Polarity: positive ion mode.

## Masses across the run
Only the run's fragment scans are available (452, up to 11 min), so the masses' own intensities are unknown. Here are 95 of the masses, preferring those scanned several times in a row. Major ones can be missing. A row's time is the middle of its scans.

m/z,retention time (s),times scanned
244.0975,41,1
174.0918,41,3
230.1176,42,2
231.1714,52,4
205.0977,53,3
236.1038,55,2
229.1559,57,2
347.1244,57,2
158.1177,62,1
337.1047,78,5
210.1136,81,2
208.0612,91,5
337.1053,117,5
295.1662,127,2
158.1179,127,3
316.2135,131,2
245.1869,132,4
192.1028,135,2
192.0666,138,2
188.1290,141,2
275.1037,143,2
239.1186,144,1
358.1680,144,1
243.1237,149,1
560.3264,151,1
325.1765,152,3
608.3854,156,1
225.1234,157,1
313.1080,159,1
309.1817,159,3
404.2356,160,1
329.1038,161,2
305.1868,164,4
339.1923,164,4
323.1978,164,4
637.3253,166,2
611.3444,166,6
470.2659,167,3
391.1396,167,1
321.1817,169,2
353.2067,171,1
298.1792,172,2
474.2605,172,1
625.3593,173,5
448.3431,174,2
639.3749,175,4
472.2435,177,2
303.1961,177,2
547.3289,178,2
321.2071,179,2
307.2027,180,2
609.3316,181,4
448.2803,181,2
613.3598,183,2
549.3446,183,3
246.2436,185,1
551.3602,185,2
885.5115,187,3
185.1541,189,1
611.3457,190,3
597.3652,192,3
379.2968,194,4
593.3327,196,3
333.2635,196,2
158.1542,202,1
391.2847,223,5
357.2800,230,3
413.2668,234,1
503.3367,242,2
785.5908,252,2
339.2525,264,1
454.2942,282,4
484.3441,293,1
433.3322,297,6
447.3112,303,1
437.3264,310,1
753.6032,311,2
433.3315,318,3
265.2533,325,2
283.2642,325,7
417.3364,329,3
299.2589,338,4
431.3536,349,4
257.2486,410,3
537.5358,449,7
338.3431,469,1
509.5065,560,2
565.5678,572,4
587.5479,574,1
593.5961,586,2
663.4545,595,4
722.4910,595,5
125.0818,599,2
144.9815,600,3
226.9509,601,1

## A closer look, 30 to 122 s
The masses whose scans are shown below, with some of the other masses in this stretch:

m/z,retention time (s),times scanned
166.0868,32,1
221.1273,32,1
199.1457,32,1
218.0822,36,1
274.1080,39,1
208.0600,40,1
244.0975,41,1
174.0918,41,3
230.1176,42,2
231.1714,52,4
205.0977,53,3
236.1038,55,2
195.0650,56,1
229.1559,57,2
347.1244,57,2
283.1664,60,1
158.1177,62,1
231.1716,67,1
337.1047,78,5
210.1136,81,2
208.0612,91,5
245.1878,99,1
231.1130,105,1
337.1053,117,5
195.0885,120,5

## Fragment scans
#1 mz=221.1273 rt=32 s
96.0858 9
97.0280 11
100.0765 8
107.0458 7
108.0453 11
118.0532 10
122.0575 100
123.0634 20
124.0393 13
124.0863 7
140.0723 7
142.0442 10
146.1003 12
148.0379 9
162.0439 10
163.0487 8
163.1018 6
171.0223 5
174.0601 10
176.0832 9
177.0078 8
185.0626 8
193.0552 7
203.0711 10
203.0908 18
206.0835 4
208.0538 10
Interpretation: The ion is C10H18N2NaO2+. A better scan would help confirm this. Estimated probability 0.96.
Assigned peaks: 163.0487 C6H8N2NaO2+ | 148.0379 C6H7NNaO2+ | 124.0393 C6H6NO2+ | 122.0575 C5H9NNaO+ | 108.0453 C6H6NO+ | 107.0458 C5H8NaO+ | 100.0765 C5H10NO+ | 97.0280 C5H5O2+

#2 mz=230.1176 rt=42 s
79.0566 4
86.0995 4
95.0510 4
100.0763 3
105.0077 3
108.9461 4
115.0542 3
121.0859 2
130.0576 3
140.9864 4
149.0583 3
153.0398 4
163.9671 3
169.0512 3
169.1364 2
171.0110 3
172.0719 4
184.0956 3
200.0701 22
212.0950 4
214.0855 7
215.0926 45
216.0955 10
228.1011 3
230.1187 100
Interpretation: Ion C14H16NO2+, likely [M+H]+ of C14H15NO2; structure open. A better scan would help confirm this. Estimated probability 0.85.
Ranked candidates for C14H15NO2 [M+H]+: 6-methoxy-2,4-dimethyl-2,3-dihydrofuro[3,2-c]quinoline, COc1cccc2c3c(c(C)nc12)CC(C)O3, p=0.11 | 5,8-dimethoxy-2,3-dihydro-1H-cyclopenta[b]quinoline, COc1ccc(OC)c2nc3c(cc12)CCC3, p=0.03 | not listed, p=0.86
Assigned peaks: 230.1187 C14H16NO2+ (precursor) | 215.0926 C13H13NO2+• | 214.0855 C13H12NO2+ | 200.0701 C12H10NO2+ | 115.0542 C9H7+ | 100.0763 C5H10NO+

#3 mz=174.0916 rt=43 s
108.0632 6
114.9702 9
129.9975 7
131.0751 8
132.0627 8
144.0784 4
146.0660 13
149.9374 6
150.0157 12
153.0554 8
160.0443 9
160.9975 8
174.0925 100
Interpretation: Ion formula probably C11H12NO+. A better scan would help confirm this.

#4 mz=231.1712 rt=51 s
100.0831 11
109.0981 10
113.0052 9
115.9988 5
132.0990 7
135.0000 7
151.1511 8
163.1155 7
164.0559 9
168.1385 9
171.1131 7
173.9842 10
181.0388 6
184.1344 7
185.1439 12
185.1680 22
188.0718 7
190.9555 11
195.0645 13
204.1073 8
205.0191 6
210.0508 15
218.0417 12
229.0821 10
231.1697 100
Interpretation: The ion is C11H23N2O3+. A better scan would help confirm this.

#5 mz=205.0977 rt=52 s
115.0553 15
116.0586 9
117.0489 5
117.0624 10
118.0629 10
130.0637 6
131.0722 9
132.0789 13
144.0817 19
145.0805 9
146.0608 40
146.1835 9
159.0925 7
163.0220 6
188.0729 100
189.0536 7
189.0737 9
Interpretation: The ion is C11H13N2O2+. A better scan would help confirm this.

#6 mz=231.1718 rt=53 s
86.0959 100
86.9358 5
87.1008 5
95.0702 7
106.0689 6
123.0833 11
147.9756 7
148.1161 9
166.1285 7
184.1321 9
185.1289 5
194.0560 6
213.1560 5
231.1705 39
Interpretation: Ion C11H23N2O3+, likely [M+H]+ of C11H22N2O3; structure open. A better scan would help confirm this. Estimated probability 0.88.
Assigned peaks: 231.1705 C11H23N2O3+ (precursor) | 185.1289 C9H17N2O2+ | 184.1321 C10H18NO2+ | 86.0959 C5H12N+

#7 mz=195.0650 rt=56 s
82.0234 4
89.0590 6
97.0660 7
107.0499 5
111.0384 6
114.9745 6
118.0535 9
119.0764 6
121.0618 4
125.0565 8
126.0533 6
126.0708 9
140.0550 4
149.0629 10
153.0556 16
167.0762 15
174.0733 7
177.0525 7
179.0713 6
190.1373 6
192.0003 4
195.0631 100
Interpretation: Low-mass fragments fit 107.0499 C7H7O+, 89.0590 C4H9O2+. Commonly read as 89.0590 (polyethylene glycol unit), though other structures fit. Formula: undetermined. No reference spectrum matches.

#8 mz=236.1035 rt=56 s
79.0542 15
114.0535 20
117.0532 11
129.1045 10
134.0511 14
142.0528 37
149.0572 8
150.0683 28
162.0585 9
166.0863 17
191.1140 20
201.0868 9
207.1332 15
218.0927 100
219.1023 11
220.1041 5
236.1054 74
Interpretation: Neutral losses: H2O to 218.0927. Ranked ion formulas (unconfirmed): C11H14N3O3+, score 0.89. Top candidate: [M+H]+ of C11H13N3O3. Under C11H14N3O3+: fragments: 218.0927 C11H12N3O2+, 166.0863 C9H12NO2+, 79.0542 C6H7+. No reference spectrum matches.

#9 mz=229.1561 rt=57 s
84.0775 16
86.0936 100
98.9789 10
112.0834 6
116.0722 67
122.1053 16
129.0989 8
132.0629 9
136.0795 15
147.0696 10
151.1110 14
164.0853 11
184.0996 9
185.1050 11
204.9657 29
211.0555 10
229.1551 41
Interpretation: The ion is C11H21N2O3+. A better scan would help confirm this. Some main peaks are unassigned, so the spectrum may be mixed.

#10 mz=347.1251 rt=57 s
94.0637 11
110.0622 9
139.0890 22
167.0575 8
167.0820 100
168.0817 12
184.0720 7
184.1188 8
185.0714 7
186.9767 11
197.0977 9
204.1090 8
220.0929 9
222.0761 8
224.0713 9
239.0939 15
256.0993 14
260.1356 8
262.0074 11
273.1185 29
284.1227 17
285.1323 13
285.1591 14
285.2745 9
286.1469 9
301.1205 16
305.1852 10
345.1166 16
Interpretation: Ion formula probably C17H19N2O6+. A better scan would help confirm this.

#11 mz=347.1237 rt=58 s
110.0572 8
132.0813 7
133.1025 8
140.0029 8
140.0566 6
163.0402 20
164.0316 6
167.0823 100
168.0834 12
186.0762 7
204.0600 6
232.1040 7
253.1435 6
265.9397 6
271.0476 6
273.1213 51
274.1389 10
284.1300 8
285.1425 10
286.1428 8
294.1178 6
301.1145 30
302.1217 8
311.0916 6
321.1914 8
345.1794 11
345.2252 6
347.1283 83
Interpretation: Neutral losses: C2H2O3 to 273.1213. Low-mass fragments fit 132.0813 C9H10N+. Formula: undetermined. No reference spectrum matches.

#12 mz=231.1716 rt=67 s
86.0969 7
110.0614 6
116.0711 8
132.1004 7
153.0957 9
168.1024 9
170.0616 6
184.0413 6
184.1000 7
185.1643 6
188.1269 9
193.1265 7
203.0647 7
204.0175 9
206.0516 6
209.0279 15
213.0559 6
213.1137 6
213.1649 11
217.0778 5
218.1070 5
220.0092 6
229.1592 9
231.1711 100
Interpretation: The ion is C11H23N2O3+. A better scan would help confirm this.

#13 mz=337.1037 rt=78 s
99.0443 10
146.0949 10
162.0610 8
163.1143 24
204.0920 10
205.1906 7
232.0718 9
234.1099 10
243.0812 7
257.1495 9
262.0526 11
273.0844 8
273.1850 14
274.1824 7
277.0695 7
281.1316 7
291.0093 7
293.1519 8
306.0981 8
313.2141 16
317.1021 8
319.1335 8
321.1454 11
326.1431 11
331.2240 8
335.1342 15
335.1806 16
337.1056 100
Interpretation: Low-mass fragments fit 99.0443 C5H7O2+. Formula: undetermined. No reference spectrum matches.

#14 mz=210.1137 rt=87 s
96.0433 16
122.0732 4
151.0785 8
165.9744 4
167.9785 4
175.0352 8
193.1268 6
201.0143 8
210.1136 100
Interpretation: Ion formula probably C11H16NO3+. A better scan would help confirm this.

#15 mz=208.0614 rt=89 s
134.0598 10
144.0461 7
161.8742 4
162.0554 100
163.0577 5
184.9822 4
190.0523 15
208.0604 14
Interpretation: Ion C10H10NO4+, likely [M+H]+ of C10H9NO4; structure open. A better scan would help confirm this. Estimated probability 0.90.
Ranked candidates for C10H9NO4 [M+H]+: 2-(6-hydroxy-2-oxo-1,3-dihydroindol-3-yl)acetic acid, O=C(O)CC1C(=O)Nc2cc(O)ccc21, p=0.07 | 2-(7-hydroxy-2-oxo-1,3-dihydroindol-3-yl)acetic acid, O=C(O)CC1C(=O)Nc2c(O)cccc21, p=0.06 | 2-(5-hydroxy-2-oxo-1,3-dihydroindol-3-yl)acetic acid, O=C(O)CC1C(=O)Nc2ccc(O)cc21 (in silico), p=0.04 | not listed, p=0.83
Assigned peaks: 208.0604 C10H10NO4+ (precursor) | 162.0554 C9H8NO2+ | 134.0598 C8H8NO+

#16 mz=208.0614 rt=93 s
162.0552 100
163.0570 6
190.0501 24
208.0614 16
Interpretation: Ion C10H10NO4+, likely [M+H]+ of C10H9NO4; structure open. A better scan would help confirm this. Estimated probability 0.92.
Assigned peaks: 208.0614 C10H10NO4+ (precursor) | 190.0501 C10H8NO3+ | 162.0552 C9H8NO2+

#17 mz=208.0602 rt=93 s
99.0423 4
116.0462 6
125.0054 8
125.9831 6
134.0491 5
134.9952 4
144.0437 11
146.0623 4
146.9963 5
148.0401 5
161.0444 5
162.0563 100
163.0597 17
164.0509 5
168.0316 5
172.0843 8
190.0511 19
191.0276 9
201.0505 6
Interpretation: The ion is C10H10NO4+. A better scan would help confirm this.

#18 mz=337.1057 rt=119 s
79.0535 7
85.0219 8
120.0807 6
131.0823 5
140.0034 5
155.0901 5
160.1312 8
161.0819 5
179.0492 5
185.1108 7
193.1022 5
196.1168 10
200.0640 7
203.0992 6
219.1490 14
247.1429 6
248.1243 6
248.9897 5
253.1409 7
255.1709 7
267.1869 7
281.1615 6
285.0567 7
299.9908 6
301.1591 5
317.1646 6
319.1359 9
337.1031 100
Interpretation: Low-mass fragments fit 120.0807 C8H10N+, 79.0535 C6H7+. Commonly read as 120.0807 (phenylalanine immonium), though other structures fit. Formula: undetermined. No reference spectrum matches.

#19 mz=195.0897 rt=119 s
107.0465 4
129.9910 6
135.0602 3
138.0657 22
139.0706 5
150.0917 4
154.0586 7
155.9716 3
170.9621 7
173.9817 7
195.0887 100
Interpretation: Low-mass fragments fit 150.0917 C9H12NO+. Formula: undetermined. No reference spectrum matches.

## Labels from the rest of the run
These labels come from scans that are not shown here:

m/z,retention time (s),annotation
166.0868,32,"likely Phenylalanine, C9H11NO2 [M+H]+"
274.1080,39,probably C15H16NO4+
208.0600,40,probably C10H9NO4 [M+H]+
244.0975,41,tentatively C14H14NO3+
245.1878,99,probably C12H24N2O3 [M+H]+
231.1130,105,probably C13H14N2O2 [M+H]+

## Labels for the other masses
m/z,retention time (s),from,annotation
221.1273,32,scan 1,probably C10H18N2NaO2+
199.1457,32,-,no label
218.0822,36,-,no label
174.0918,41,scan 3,tentatively C11H12NO+
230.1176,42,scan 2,probably C14H15NO2 [M+H]+
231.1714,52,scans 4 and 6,probably C11H22N2O3 [M+H]+
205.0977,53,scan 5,probably C11H13N2O2+
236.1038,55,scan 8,no label
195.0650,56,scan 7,no label
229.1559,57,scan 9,probably C11H21N2O3+ (the spectrum may be mixed)
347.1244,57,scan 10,tentatively C17H19N2O6+
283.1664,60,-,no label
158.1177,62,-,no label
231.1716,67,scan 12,probably C11H23N2O3+
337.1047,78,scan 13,no label
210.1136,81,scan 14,tentatively C11H16NO3+
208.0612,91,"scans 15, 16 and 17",probably C10H9NO4 [M+H]+
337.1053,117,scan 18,no label
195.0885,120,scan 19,no label